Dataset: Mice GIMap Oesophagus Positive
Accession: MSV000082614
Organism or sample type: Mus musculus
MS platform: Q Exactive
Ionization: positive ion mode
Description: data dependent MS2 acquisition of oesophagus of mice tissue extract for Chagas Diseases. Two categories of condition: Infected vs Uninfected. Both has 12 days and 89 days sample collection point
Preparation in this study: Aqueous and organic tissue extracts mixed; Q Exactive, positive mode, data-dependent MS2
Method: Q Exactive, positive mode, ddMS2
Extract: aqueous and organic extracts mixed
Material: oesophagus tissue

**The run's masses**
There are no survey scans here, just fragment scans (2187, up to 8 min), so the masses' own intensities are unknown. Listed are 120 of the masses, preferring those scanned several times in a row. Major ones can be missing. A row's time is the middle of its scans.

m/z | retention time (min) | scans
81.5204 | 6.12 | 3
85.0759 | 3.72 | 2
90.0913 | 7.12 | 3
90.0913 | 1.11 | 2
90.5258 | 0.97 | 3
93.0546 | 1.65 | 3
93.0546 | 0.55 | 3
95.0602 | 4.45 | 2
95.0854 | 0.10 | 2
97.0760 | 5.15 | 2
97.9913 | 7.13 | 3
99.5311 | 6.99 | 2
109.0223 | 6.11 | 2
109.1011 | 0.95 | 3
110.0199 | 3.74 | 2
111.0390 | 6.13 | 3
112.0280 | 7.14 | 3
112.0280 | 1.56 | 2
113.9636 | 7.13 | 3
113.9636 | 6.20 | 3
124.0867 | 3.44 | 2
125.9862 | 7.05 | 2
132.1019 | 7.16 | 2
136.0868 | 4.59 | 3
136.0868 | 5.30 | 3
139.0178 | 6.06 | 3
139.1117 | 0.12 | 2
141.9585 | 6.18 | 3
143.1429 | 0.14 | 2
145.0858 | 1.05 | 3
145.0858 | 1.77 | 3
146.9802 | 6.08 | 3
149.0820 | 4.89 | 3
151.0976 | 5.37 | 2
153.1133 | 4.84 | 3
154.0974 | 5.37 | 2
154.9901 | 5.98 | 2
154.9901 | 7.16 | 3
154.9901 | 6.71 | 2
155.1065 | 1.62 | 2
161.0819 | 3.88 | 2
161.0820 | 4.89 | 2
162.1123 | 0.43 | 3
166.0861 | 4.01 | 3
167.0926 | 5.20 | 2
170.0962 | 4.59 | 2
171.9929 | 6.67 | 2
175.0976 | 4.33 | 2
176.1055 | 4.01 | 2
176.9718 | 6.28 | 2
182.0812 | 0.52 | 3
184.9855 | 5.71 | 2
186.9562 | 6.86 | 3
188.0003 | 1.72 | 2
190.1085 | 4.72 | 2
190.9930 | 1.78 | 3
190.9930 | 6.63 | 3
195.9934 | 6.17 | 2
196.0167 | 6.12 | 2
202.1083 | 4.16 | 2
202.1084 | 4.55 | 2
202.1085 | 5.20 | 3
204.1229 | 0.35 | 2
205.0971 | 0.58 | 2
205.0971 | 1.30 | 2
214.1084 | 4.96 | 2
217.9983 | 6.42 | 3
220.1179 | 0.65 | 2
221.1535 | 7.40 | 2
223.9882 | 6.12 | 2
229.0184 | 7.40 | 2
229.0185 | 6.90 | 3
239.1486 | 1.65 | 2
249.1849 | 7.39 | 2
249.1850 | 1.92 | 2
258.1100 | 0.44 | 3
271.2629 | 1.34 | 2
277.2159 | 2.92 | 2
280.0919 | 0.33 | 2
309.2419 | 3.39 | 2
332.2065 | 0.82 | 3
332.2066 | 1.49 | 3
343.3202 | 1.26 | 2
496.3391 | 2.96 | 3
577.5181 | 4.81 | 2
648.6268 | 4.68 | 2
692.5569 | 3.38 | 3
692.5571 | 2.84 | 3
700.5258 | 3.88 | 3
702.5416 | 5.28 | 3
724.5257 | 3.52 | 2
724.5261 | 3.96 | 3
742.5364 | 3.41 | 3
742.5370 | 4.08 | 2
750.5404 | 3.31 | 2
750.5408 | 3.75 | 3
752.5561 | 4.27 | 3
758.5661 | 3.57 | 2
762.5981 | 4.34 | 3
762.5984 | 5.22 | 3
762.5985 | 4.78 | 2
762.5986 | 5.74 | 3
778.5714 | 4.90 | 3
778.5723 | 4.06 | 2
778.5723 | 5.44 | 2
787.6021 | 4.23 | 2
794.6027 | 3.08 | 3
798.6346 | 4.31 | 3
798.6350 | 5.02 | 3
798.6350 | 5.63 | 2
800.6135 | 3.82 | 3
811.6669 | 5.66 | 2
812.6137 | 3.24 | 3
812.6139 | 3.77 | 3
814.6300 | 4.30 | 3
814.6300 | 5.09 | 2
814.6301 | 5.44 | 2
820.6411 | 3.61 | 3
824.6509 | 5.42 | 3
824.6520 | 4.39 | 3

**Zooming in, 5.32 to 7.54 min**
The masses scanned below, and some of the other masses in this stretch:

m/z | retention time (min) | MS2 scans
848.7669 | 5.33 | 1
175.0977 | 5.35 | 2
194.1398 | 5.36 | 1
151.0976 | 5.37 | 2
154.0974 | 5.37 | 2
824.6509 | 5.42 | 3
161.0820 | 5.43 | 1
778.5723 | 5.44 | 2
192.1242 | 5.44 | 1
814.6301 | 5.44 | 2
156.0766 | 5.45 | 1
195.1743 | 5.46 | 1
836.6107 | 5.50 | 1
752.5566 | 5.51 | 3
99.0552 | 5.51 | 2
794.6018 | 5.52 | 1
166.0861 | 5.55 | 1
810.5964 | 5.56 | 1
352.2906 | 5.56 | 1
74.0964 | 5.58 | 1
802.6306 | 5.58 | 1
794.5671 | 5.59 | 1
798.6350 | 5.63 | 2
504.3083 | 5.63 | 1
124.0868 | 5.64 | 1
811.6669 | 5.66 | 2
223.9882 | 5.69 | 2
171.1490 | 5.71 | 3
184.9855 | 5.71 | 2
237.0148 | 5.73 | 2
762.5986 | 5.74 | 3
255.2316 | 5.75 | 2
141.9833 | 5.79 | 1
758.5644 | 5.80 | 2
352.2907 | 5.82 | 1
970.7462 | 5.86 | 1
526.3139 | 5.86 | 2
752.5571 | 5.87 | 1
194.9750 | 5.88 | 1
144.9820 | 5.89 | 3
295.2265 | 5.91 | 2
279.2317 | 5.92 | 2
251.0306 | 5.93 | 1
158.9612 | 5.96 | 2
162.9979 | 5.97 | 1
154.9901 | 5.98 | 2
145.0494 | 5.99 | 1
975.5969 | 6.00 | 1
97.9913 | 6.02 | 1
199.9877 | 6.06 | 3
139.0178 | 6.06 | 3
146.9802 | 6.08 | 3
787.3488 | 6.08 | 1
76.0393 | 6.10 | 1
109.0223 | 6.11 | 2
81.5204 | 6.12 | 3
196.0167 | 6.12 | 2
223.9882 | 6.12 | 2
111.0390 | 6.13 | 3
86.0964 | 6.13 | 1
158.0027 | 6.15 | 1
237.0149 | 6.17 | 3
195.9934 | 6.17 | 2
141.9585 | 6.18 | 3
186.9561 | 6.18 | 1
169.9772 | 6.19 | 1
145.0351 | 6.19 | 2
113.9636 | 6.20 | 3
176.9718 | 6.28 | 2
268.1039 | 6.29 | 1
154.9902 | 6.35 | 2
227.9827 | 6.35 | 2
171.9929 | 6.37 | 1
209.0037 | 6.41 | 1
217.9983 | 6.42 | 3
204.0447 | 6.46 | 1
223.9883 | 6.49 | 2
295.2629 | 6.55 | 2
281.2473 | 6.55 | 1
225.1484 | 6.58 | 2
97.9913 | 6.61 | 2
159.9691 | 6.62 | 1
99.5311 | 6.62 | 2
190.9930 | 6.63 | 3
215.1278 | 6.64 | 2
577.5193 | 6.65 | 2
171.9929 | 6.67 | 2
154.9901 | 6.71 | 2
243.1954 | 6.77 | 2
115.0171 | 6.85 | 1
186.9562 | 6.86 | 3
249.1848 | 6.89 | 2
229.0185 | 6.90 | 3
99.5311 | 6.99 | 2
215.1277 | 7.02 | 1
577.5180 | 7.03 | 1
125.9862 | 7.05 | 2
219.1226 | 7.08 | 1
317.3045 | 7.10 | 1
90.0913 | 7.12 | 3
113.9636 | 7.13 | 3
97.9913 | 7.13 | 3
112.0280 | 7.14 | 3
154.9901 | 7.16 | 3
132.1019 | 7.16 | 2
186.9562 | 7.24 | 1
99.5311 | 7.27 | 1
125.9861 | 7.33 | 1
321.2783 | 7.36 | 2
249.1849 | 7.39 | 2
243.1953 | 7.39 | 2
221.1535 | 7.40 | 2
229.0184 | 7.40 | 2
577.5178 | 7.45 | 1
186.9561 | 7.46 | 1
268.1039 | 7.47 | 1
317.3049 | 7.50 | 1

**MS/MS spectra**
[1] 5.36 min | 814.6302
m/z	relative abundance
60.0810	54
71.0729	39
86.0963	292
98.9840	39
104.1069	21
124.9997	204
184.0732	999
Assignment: PC 38:2, C46H88NO8P, [M+H]+; phosphatidylcholine by its class-specific fragments. Sum composition; the individual chains are not resolved.
Assigned peaks: 60.0810: C3H10N+; 86.0963: C5H12N+; 124.9997: C2H6O4P+; 184.0732: C5H15NO4P+

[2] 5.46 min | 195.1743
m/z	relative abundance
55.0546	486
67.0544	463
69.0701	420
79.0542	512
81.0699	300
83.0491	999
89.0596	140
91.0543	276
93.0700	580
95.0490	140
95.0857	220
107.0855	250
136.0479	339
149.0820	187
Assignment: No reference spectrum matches. Formula: undetermined. By mass alone: 107.0855 C8H11+, 95.0857 C7H11+, 95.0490 C6H7O+, 93.0700 C7H9+, 83.0491 C5H7O+, 81.0699 C6H9+, 79.0542 C6H7+, 69.0701 C5H9+, 67.0544 C5H7+, 55.0546 C4H7+.

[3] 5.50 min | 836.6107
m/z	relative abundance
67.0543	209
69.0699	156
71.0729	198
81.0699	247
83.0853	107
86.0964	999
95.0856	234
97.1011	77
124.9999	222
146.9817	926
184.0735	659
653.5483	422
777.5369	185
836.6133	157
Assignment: Appears at about the same time as scan 1, and the two masses fit one molecule, C46H88NO8P, as [M+H]+ there and [M+Na]+ here. Probably PC 38:2, C46H88NO8P, as [M+Na]+. This ion alone may not settle the call. (p = 0.78).
Assigned peaks: 67.0543: C5H7+; 69.0699: C5H9+; 81.0699: C6H9+; 83.0853: C6H11+; 86.0964: C5H12N+; 95.0856: C7H11+; 97.1011: C7H13+; 146.9817: C2H5NaO4P+; 836.6133: C46H88NNaO8P+ precursor

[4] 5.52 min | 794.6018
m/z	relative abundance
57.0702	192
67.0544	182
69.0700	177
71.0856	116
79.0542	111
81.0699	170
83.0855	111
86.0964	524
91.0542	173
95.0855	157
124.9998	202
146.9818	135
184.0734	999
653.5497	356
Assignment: Ion formula C44H86NNaO7P+; adduct and structure open. This ion alone may not settle the call. (p = 0.93).
Assigned peaks: 57.0702: C4H9+; 67.0544: C5H7+; 69.0700: C5H9+; 71.0856: C5H11+; 79.0542: C6H7+; 81.0699: C6H9+; 83.0855: C6H11+; 86.0964: C5H12N+; 91.0542: C7H7+; 95.0855: C7H11+; 146.9818: C2H5NaO4P+

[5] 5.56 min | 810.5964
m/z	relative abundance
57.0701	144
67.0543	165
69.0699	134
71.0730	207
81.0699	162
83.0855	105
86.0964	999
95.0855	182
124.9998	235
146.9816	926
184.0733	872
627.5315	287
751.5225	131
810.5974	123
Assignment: Likely formula C46H84NO8P ([M+H]+, ion C46H85NO8P+). A better scan would help confirm this. (p = 0.74).
Assigned peaks: 57.0701: C4H9+; 67.0543: C5H7+; 69.0699: C5H9+; 81.0699: C6H9+; 83.0855: C6H11+; 86.0964: C5H12N+; 95.0855: C7H11+; 124.9998: C2H6O4P+; 184.0733: C5H15NO4P+; 810.5974: C46H85NO8P+ precursor

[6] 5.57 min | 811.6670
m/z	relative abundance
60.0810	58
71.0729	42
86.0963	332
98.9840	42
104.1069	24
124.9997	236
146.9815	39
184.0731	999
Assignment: Probably SM 42:3;O2, C47H91N2O6P, as [M+H]+. (p = 0.78).
Assigned peaks: 60.0810: C3H10N+; 86.0963: C5H12N+; 98.9840: H4O4P+; 124.9997: C2H6O4P+; 184.0731: C5H15NO4P+

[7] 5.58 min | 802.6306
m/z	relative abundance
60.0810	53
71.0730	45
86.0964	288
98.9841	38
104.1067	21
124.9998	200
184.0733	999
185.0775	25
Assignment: Fragments are those of a phosphatidylcholine. Mass fits PC 37:1, C45H88NO8P, as [M+H]+.
Assigned peaks: 60.0810: C3H10N+; 86.0964: C5H12N+; 124.9998: C2H6O4P+; 184.0733: C5H15NO4P+

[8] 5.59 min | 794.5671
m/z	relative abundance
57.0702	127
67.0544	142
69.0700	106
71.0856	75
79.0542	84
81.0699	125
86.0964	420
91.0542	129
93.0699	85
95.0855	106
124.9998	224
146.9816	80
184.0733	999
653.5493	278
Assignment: Ion formula C45H81NO8P+; adduct and structure open. (p = 0.95). Likely class: Glycerophospholipids.
Assigned peaks: 57.0702: C4H9+; 67.0544: C5H7+; 69.0700: C5H9+; 71.0856: C5H11+; 79.0542: C6H7+; 81.0699: C6H9+; 86.0964: C5H12N+; 91.0542: C7H7+; 93.0699: C7H9+; 95.0855: C7H11+; 124.9998: C2H6O4P+; 184.0733: C5H15NO4P+; 653.5493: C43H73O4+ loss of C2H8NO4P

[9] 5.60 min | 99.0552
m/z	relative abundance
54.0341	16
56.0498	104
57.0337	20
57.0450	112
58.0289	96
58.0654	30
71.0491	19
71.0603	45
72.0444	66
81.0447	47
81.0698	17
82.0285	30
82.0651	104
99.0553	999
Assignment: Ion formula C4H7N2O+; adduct and structure open. (p = 1.00).
Assigned peaks: 54.0341: C3H4N+ loss of CH3NO; 56.0498: C3H6N+ loss of HNCO; 57.0337: C3H5O+ loss of CH2N2; 57.0450: C2H5N2+ loss of C2H2O; 58.0289: C2H4NO+ loss of C2H3N; 71.0603: C3H7N2+ loss of CO; 72.0444: C3H6NO+ loss of HCN; 81.0447: C4H5N2+ loss of H2O; 82.0285: C4H4NO+ loss of NH3; 99.0553: C4H7N2O+ precursor

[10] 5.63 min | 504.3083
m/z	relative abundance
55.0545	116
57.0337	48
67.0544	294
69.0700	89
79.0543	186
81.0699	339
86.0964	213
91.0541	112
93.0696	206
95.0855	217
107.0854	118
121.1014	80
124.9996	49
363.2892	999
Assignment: Lipid: LPE 20:3 (C25H46NO7P, [M+H]+). The chain is known only by its carbons and double bonds.
Assigned peaks: 55.0545: C4H7+; 57.0337: C3H5O+; 67.0544: C5H7+; 69.0700: C5H9+; 79.0543: C6H7+; 81.0699: C6H9+; 91.0541: C7H7+; 93.0696: C7H9+; 95.0855: C7H11+; 107.0854: C8H11+; 121.1014: C9H13+; 363.2892: C23H39O3+ loss of C2H8NO4P

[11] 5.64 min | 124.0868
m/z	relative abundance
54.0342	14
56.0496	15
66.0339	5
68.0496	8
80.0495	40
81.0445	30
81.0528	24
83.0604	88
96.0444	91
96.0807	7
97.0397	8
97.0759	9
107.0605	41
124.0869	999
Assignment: Ion formula C6H10N3+; adduct and structure open. (p = 1.00).
Assigned peaks: 54.0342: C3H4N+ loss of C3H6N2; 56.0496: C3H6N+ loss of C3H4N2; 66.0339: C4H4N+ loss of C2H6N2; 68.0496: C4H6N+ loss of C2H4N2; 80.0495: C5H6N+ loss of CH4N2; 81.0445: C4H5N2+ loss of C2H5N; 83.0604: C4H7N2+ loss of C2H3N; 97.0759: C5H9N2+ loss of HCN; 107.0605: C6H7N2+ loss of NH3; 124.0869: C6H10N3+ precursor

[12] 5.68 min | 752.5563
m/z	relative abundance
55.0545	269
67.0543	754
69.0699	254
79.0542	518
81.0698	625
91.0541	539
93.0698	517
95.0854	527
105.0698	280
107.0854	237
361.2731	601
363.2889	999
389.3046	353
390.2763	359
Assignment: Ion formula C43H79NO7P+; adduct and structure open. (p = 0.97).
Assigned peaks: 55.0545: C4H7+; 67.0543: C5H7+; 69.0699: C5H9+; 79.0542: C6H7+; 81.0698: C6H9+; 91.0541: C7H7+; 93.0698: C7H9+; 95.0854: C7H11+; 105.0698: C8H9+; 107.0854: C8H11+; 361.2731: C23H37O3+; 363.2889: C23H39O3+; 389.3046: C25H41O3+; 390.2763: C20H41NO4P+

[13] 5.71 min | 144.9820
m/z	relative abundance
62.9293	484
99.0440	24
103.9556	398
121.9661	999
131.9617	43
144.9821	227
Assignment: Likely inorganic or metal-containing ion. (p = 0.80)

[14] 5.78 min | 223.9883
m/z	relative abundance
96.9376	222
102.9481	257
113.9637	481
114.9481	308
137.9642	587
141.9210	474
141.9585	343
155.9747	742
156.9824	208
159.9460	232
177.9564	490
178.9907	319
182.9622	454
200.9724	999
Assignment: Likely inorganic or metal-containing ion. A better scan would help confirm this. (p = 0.78)

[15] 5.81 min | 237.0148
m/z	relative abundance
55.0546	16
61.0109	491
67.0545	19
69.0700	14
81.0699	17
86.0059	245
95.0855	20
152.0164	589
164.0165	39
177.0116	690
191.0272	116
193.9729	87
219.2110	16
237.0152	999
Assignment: Tentatively 2-(4,5-dihydro-1,3-thiazol-2-yl)-1,3-benzothiazol-6-ol, Oc1ccc2nc(C3=NCCS3)sc2c1 (C10H8N2OS2, [M+H]+). (p = 0.52).
Assigned peaks: 61.0109: C2H5S+ loss of C8H4N2OS; 86.0059: C3H4NS+ loss of C7H5NOS; 152.0164: C7H6NOS+ loss of C3H3NS; 164.0165: C8H6NOS+ loss of C2H3NS; 177.0116: C8H5N2OS+ loss of C2H4S; 191.0272: C9H7N2OS+ loss of CH2S; 237.0152: C10H9N2OS2+ precursor
Candidates for C10H8N2OS2 [M+H]+, with the chance of each: 0.52 2-(4,5-dihydro-1,3-thiazol-2-yl)-1,3-benzothiazol-6-ol, Oc1ccc2nc(C3=NCCS3)sc2c1; 0.04 2-(4,5-dihydro-1,3-thiazol-2-yl)-1,2-benzothiazol-3-one, O=c1c2ccccc2sn1C1=NCCS1; 0.04 2-(4,5-dihydro-1,3-thiazol-2-yl)-1,3-benzothiazol-4-ol, Oc1cccc2sc(C3=NCCS3)nc12; 0.40 not listed

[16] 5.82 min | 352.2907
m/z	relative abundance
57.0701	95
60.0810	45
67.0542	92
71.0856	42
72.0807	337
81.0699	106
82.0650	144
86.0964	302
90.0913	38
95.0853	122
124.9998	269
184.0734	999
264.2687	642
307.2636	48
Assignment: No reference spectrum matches. Formula: undetermined. By mass alone: 95.0853 C7H11+, 86.0964 C5H12N+, 82.0650 C5H8N+, 81.0699 C6H9+, 72.0807 C4H10N+, 67.0542 C5H7+, 57.0701 C4H9+.

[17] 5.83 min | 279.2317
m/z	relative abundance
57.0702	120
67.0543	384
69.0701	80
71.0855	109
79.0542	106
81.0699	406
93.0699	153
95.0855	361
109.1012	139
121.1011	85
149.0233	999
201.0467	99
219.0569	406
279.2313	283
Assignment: Ion formula C18H31O2+; adduct and structure open. (p = 1.00). Likely class: Fatty Acyls.
Assigned peaks: 57.0702: C4H9+; 67.0543: C5H7+; 69.0701: C5H9+; 71.0855: C5H11+; 79.0542: C6H7+; 81.0699: C6H9+ loss of C12H22O2; 93.0699: C7H9+ loss of C11H22O2; 95.0855: C7H11+ loss of C11H20O2; 109.1012: C8H13+ loss of C10H18O2; 121.1011: C9H13+ loss of C9H18O2; 279.2313: C18H31O2+ precursor

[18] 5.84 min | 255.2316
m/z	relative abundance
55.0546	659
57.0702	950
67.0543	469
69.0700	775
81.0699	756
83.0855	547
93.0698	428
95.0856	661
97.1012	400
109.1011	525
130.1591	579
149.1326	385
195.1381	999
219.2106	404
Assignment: Ion formula C16H31O2+; adduct and structure open. (p = 1.00). Likely class: Fatty Acyls.
Assigned peaks: 55.0546: C4H7+; 57.0702: C4H9+ loss of C12H22O2; 67.0543: C5H7+ loss of C11H24O2; 69.0700: C5H9+ loss of C11H22O2; 81.0699: C6H9+ loss of C10H22O2; 83.0855: C6H11+ loss of C10H20O2; 93.0698: C7H9+; 95.0856: C7H11+ loss of C9H20O2; 97.1012: C7H13+ loss of C9H18O2; 109.1011: C8H13+ loss of C8H18O2; 219.2106: C16H27+ loss of 2 H2O

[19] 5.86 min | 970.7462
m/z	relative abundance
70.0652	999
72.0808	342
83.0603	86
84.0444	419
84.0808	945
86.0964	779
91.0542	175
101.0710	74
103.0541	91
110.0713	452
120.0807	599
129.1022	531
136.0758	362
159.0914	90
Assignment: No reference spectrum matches. Formula: undetermined. By mass alone: 159.0914 C10H11N2+, 136.0758 C8H10NO+, 129.1022 C6H13N2O+, 120.0807 C8H10N+, 110.0713 C5H8N3+, 103.0541 C8H7+, 101.0710 C4H9N2O+, 91.0542 C7H7+, 86.0964 C5H12N+, 84.0808 C5H10N+, 84.0444 C4H6NO+, 83.0603 C4H7N2+, 72.0808 C4H10N+, 70.0652 C4H8N+.

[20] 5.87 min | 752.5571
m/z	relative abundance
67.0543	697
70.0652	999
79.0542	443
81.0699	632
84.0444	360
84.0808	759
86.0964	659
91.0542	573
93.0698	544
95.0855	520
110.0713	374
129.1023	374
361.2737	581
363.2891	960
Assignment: A weak lead: PE O-38:5, C43H78NO7P, [M+H]+. A better scan would help confirm this. (p = 0.65).
Assigned peaks: 67.0543: C5H7+; 70.0652: C4H8N+; 79.0542: C6H7+; 81.0699: C6H9+; 84.0444: C4H6NO+; 84.0808: C5H10N+; 86.0964: C5H12N+; 91.0542: C7H7+; 93.0698: C7H9+; 95.0855: C7H11+; 361.2737: C23H37O3+; 363.2891: C23H39O3+

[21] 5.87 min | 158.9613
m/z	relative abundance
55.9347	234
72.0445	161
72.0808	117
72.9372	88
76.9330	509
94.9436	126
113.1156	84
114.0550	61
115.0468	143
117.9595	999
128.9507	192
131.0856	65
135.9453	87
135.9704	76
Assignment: Likely salt cluster ion. (p = 0.80)

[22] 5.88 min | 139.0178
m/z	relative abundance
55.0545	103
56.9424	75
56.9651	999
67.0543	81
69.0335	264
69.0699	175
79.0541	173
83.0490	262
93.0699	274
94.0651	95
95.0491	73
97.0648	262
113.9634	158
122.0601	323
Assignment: Likely inorganic or metal-containing ion. A better scan would help confirm this. (p = 0.78)

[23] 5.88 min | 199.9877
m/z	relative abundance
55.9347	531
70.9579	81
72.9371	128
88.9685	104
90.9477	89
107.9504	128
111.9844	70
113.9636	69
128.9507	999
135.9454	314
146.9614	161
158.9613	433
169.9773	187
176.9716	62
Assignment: Likely inorganic or metal-containing ion. (p = 0.80)

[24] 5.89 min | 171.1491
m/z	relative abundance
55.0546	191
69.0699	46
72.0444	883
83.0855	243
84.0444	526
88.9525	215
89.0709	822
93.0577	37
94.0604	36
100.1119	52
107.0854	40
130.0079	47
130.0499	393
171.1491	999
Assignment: Likely formula C9H18N2O ([M+H]+, ion C9H19N2O+). (p = 0.86).
Assigned peaks: 55.0546: C4H7+ loss of C5H12N2O; 69.0699: C5H9+ loss of C4H10N2O; 72.0444: C3H6NO+ loss of C6H13N; 83.0855: C6H11+ loss of C3H8N2O; 84.0444: C4H6NO+ loss of C5H13N; 89.0709: C3H9N2O+ loss of C6H10; 100.1119: C6H14N+ loss of C3H5NO; 107.0854: C8H11+; 171.1491: C9H19N2O+ precursor
Candidates for C9H18N2O [M+H]+, with the chance of each: 0.46 3-Cyclohexyl-1,1-dimethylurea, CN(C)C(=O)NC1CCCCC1; 0.54 not listed

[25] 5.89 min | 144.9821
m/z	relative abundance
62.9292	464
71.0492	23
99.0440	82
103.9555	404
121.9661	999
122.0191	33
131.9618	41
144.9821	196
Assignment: Likely inorganic or metal-containing ion. (p = 0.80)

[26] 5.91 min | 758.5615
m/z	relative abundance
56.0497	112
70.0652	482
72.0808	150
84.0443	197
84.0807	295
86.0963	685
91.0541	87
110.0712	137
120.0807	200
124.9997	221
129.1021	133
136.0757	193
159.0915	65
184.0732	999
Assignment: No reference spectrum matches. Formula: undetermined. By mass alone: 159.0915 C10H11N2+, 136.0757 C8H10NO+, 129.1021 C6H13N2O+, 120.0807 C8H10N+, 110.0712 C5H8N3+, 91.0541 C7H7+, 86.0963 C5H12N+, 84.0807 C5H10N+, 84.0443 C4H6NO+, 72.0808 C4H10N+, 70.0652 C4H8N+, 56.0497 C3H6N+.

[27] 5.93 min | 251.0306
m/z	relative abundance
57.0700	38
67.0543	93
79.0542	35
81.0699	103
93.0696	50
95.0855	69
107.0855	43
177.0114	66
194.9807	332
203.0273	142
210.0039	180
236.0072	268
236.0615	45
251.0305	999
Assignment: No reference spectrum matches. Tentative formulas, best first: C11H11N2OS2+, score 0.89. Top candidate: [M+H]+ of C11H10N2OS2. Under C11H11N2OS2+: peaks explained: 210.0039 C9H8NOS2+, 203.0273 C10H7N2OS+, 177.0114 C8H5N2OS+, 93.0696 C7H9+, 79.0542 C6H7+, 67.0543 C5H7+. Losses from the precursor: CH4S to 203.0273.

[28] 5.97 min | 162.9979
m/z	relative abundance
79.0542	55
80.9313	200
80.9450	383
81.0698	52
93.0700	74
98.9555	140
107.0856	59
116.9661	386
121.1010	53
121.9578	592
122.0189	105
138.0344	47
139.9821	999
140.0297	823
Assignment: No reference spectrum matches. Formula: undetermined.

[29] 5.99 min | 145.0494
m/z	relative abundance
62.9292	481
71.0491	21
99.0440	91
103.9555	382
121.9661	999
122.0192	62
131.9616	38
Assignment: Ion formula C6H9O4+; adduct and structure open. Much of the strong signal is not assigned to this ion.

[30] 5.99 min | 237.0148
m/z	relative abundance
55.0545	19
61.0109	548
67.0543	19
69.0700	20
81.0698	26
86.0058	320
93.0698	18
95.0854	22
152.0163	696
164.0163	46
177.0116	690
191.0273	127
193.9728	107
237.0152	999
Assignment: Tentatively 2-(4,5-dihydro-1,3-thiazol-2-yl)-1,3-benzothiazol-6-ol, Oc1ccc2nc(C3=NCCS3)sc2c1 (C10H8N2OS2, [M+H]+). (p = 0.52). Likely class: Benzothiazoles.
Assigned peaks: 61.0109: C2H5S+ loss of C8H4N2OS; 86.0058: C3H4NS+ loss of C7H5NOS; 152.0163: C7H6NOS+ loss of C3H3NS; 164.0163: C8H6NOS+ loss of C2H3NS; 177.0116: C8H5N2OS+ loss of C2H4S; 191.0273: C9H7N2OS+ loss of CH2S; 237.0152: C10H9N2OS2+ precursor
Candidates for C10H8N2OS2 [M+H]+, with the chance of each: 0.52 2-(4,5-dihydro-1,3-thiazol-2-yl)-1,3-benzothiazol-6-ol, Oc1ccc2nc(C3=NCCS3)sc2c1; 0.04 2-(4,5-dihydro-1,3-thiazol-2-yl)-1,2-benzothiazol-3-one, O=c1c2ccccc2sn1C1=NCCS1; 0.04 2-(4,5-dihydro-1,3-thiazol-2-yl)-1,3-benzothiazol-4-ol, Oc1cccc2sc(C3=NCCS3)nc12; 0.40 not listed

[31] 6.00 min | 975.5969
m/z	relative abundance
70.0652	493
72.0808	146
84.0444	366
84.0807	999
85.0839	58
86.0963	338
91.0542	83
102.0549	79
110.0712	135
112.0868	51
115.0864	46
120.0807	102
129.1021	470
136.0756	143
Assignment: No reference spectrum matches. Formula: undetermined. By mass alone: 136.0756 C8H10NO+, 129.1021 C6H13N2O+, 120.0807 C8H10N+, 112.0868 C5H10N3+, 110.0712 C5H8N3+, 102.0549 C4H8NO2+, 91.0542 C7H7+, 86.0963 C5H12N+, 84.0807 C5H10N+, 84.0444 C4H6NO+, 72.0808 C4H10N+, 70.0652 C4H8N+.

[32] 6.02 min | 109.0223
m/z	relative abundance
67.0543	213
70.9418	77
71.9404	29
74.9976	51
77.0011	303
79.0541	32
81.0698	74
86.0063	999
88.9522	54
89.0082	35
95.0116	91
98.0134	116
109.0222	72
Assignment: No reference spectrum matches. Formula: undetermined.

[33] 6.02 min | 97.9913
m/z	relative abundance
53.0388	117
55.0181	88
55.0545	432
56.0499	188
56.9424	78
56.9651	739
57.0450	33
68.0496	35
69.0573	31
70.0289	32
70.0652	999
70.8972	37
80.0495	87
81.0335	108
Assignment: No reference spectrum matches. Formula: undetermined.

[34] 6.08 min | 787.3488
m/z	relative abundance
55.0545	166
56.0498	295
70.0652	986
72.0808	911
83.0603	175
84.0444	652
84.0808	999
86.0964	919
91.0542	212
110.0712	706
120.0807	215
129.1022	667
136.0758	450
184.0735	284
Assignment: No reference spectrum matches. Formula: undetermined. By mass alone: 136.0758 C8H10NO+, 129.1022 C6H13N2O+, 120.0807 C8H10N+, 110.0712 C5H8N3+, 91.0542 C7H7+, 86.0964 C5H12N+, 84.0808 C5H10N+, 84.0444 C4H6NO+, 83.0603 C4H7N2+, 72.0808 C4H10N+, 70.0652 C4H8N+, 56.0498 C3H6N+, 55.0545 C4H7+.

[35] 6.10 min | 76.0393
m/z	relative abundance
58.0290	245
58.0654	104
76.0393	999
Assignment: Likely formula C2H5NO2 ([M+H]+, ion C2H6NO2+). (p = 0.99). Likely class: Carboxylic acids and derivatives.
Assigned peaks: 58.0290: C2H4NO+ loss of H2O; 76.0393: C2H6NO2+ precursor
Candidates for C2H5NO2 [M+H]+, with the chance of each: 0.45 Glycine, NCC(=O)O; 0.55 not listed

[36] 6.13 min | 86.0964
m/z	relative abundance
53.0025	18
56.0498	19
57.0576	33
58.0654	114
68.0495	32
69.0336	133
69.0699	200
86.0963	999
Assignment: Likely formula C5H11N ([M+H]+, ion C5H12N+). (p = 0.80).
Assigned peaks: 56.0498: C3H6N+ loss of C2H6; 58.0654: C3H8N+ loss of C2H4; 69.0699: C5H9+ loss of NH3; 86.0963: C5H12N+ precursor
Candidates for C5H11N [M+H]+, with the chance of each: 0.07 pentan-2-imine, CCCC(C)=N; 0.07 Piperidine, C1CCNCC1; 0.86 not listed

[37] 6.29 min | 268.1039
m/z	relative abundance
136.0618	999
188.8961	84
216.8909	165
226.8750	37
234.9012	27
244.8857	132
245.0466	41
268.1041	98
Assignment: [M+H]+ of C10H13N5O4; probably Adenosine, Nc1ncnc2c1ncn2C1OC(CO)C(O)C1O or a near isomer. (p = 0.74).
Assigned peaks: 136.0618: C5H6N5+ loss of C5H8O4; 268.1041: C10H14N5O4+ precursor
Candidates for C10H13N5O4 [M+H]+, with the chance of each: 0.19 Adenosine, Nc1ncnc2c1ncn2C1OC(CO)C(O)C1O; 0.81 not listed

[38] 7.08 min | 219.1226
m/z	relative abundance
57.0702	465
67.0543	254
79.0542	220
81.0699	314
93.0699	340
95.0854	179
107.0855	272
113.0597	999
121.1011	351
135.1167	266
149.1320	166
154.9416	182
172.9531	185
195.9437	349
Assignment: Likely formula C10H18O5 ([M+H]+, ion C10H19O5+). (p = 0.72).
Assigned peaks: 57.0702: C4H9+ loss of C6H10O5; 67.0543: C5H7+ loss of C5H12O5; 79.0542: C6H7+; 81.0699: C6H9+ loss of C4H10O5; 93.0699: C7H9+; 95.0854: C7H11+ loss of C3H8O5; 107.0855: C8H11+; 113.0597: C6H9O2+ loss of C4H10O3; 121.1011: C9H13+

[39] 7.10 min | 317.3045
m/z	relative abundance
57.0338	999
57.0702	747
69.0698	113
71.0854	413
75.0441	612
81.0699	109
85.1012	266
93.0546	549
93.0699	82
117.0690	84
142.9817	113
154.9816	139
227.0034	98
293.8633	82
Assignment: Probably MG O-16:0, C19H40O3, as [M+H]+. (p = 0.90).
Assigned peaks: 57.0338: C3H5O+; 57.0702: C4H9+; 69.0698: C5H9+; 71.0854: C5H11+; 75.0441: C3H7O2+; 81.0699: C6H9+; 85.1012: C6H13+; 93.0546: C3H9O3+; 93.0699: C7H9+

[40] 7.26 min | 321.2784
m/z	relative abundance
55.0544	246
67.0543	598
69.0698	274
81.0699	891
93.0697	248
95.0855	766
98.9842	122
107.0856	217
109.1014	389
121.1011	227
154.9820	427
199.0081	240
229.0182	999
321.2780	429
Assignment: Ion formula C21H37O2+; adduct and structure open. (p = 0.98).
Assigned peaks: 55.0544: C4H7+; 67.0543: C5H7+; 69.0698: C5H9+; 81.0699: C6H9+; 93.0697: C7H9+; 95.0855: C7H11+; 107.0856: C8H11+; 109.1014: C8H13+; 121.1011: C9H13+; 321.2780: C21H37O2+ precursor

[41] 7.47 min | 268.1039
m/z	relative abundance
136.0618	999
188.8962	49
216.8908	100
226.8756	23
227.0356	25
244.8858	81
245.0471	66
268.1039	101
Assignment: [M+H]+ of C10H13N5O4; probably Adenosine, Nc1ncnc2c1ncn2C1OC(CO)C(O)C1O or a near isomer. (p = 0.74). Likely class: Purine nucleosides.
Assigned peaks: 136.0618: C5H6N5+ loss of C5H8O4; 268.1039: C10H14N5O4+ precursor
Candidates for C10H13N5O4 [M+H]+, with the chance of each: 0.19 Adenosine, Nc1ncnc2c1ncn2C1OC(CO)C(O)C1O; 0.81 not listed

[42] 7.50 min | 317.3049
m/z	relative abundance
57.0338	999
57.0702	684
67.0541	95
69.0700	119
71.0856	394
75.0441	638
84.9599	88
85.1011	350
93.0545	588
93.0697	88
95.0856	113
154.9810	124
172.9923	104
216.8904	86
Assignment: Tentative: MG O-16:0 (C19H40O3, [M+H]+). Belongs to ether monoacylglycerol.
Assigned peaks: 57.0338: C3H5O+; 57.0702: C4H9+; 69.0700: C5H9+; 71.0856: C5H11+; 75.0441: C3H7O2+; 85.1011: C6H13+; 93.0545: C3H9O3+

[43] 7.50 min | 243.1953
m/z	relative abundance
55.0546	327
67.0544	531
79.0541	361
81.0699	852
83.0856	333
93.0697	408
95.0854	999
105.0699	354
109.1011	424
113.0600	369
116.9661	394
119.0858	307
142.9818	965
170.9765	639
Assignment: Likely formula C14H26O3 ([M+H]+, ion C14H27O3+). (p = 0.92).
Assigned peaks: 55.0546: C4H7+ loss of C10H20O3; 67.0544: C5H7+ loss of C9H20O3; 79.0541: C6H7+; 81.0699: C6H9+ loss of C8H18O3; 83.0856: C6H11+ loss of C8H16O3; 93.0697: C7H9+; 95.0854: C7H11+ loss of C7H16O3; 105.0699: C8H9+; 109.1011: C8H13+ loss of C6H14O3; 113.0600: C6H9O2+ loss of C8H18O; 119.0858: C9H11+

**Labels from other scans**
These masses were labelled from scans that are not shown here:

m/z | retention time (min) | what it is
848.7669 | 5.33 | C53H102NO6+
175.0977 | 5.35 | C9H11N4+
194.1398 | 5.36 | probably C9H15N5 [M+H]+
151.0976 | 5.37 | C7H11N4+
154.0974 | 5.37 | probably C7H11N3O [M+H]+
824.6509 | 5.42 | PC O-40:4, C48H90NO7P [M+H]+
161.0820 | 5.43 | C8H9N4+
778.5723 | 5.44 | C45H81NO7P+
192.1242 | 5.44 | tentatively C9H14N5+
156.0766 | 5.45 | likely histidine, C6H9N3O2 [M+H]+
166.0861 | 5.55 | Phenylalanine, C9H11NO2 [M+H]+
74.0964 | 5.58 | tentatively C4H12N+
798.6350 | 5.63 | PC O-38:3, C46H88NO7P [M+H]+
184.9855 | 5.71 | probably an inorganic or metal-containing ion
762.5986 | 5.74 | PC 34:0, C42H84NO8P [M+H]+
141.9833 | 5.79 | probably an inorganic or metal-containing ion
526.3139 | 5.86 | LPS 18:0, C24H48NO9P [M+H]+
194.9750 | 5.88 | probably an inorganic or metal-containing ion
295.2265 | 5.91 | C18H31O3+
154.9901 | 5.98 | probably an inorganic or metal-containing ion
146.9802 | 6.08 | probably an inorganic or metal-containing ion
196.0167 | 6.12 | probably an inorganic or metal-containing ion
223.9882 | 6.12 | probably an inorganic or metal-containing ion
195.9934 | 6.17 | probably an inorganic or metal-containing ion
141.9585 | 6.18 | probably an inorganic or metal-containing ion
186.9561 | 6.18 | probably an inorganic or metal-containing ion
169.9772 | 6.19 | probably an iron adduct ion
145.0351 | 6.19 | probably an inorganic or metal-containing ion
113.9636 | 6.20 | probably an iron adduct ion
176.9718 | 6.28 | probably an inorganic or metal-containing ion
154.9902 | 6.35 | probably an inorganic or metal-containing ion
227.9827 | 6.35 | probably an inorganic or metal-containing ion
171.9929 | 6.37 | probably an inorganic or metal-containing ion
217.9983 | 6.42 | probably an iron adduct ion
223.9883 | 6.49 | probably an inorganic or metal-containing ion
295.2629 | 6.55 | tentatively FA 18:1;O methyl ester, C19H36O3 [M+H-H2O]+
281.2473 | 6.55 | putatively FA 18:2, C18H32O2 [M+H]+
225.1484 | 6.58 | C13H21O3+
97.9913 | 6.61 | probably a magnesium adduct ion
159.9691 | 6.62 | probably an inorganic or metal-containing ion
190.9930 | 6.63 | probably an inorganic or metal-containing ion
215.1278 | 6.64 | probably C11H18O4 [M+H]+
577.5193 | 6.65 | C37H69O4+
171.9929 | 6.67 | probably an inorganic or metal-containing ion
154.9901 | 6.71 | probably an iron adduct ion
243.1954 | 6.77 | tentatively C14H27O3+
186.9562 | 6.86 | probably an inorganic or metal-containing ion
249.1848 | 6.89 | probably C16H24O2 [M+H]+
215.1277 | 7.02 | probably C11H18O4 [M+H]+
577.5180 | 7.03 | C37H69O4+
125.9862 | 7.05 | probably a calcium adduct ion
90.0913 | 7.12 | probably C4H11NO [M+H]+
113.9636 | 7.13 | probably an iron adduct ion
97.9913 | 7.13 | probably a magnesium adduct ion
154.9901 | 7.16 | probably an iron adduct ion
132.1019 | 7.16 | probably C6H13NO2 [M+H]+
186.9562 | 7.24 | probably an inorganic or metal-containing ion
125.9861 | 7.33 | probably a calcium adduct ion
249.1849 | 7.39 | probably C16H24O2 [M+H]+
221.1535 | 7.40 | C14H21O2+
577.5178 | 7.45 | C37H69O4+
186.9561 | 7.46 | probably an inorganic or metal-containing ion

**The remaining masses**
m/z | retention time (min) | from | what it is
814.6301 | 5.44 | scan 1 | PC 38:2, C46H88NO8P [M+H]+
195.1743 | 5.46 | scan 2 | unknown
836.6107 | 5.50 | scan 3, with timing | probably [M+Na]+ of the molecule that gives 814.6301 (PC 38:2)
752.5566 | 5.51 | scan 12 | C43H79NO7P+
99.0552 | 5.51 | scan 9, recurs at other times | C4H7N2O+ (perhaps background, or a peak's tail)
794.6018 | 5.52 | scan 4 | probably C44H86NNaO7P+
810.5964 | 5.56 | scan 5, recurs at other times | probably C46H84NO8P [M+H]+ (perhaps background, or a peak's tail)
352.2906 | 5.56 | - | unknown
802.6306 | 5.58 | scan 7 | PC 37:1, C45H88NO8P [M+H]+
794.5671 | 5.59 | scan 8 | C45H81NO8P+
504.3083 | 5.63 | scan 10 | LPE 20:3, C25H46NO7P [M+H]+
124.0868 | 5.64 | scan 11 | C6H10N3+
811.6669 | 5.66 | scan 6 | likely SM 42:3;O2, C47H91N2O6P [M+H]+
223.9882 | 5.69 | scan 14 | probably an inorganic or metal-containing ion
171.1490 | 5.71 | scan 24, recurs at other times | probably C9H18N2O [M+H]+ (perhaps background, or a peak's tail)
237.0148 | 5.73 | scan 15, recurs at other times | tentatively 2-(4,5-dihydro-1,3-thiazol-2-yl)-1,3-benzothiazol-6-ol, C10H8N2OS2 [M+H]+ (perhaps background, or a peak's tail)
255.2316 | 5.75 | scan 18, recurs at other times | C16H31O2+ (perhaps background, or a peak's tail)
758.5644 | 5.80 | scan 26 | unknown
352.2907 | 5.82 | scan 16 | unknown
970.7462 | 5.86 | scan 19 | unknown
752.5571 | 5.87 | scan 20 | tentatively PE O-38:5, C43H78NO7P [M+H]+
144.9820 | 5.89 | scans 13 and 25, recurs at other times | probably an inorganic or metal-containing ion (perhaps background, or a peak's tail)
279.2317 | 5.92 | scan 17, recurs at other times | C18H31O2+ (perhaps background, or a peak's tail)
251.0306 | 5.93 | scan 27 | unknown
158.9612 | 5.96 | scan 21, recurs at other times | probably a salt cluster ion (perhaps background, or a peak's tail)
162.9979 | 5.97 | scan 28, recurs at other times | unknown (perhaps background, or a peak's tail)
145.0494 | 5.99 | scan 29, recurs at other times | probably C6H9O4+ (the spectrum may be mixed) (perhaps background, or a peak's tail)
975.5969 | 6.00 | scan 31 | unknown
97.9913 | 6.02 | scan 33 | unknown
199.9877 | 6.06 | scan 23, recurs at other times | probably an inorganic or metal-containing ion (perhaps background, or a peak's tail)
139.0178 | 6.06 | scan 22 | probably an inorganic or metal-containing ion
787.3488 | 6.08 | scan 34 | unknown
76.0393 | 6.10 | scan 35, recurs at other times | probably C2H5NO2 [M+H]+ (perhaps background, or a peak's tail)
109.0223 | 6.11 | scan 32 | unknown
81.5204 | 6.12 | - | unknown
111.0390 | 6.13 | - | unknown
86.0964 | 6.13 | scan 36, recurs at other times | probably C5H11N [M+H]+ (perhaps background, or a peak's tail)
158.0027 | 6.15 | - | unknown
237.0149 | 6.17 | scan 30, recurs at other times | tentatively 2-(4,5-dihydro-1,3-thiazol-2-yl)-1,3-benzothiazol-6-ol, C10H8N2OS2 [M+H]+ (perhaps background, or a peak's tail)
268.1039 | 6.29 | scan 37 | likely Adenosine or an isomer, C10H13N5O4 [M+H]+
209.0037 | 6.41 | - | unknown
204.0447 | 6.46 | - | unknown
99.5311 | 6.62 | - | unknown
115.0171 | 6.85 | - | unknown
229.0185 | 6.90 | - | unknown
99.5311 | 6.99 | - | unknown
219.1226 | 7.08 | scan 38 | probably C10H18O5 [M+H]+
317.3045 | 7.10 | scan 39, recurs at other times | likely MG O-16:0, C19H40O3 [M+H]+ (perhaps background, or a peak's tail)
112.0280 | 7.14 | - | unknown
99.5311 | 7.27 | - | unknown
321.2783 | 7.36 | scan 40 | C21H37O2+
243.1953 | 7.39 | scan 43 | probably C14H26O3 [M+H]+
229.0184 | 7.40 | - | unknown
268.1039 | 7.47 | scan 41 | likely Adenosine or an isomer, C10H13N5O4 [M+H]+
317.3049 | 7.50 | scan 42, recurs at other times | tentatively MG O-16:0 or an isomer, C19H40O3 [M+H]+ (perhaps background, or a peak's tail)

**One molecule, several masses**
- At 5.44 min, 2 masses probably come from one molecule, PC 38:2 (C46H88NO8P): 814.6301 [M+H]+ and 836.6107 [M+Na]+.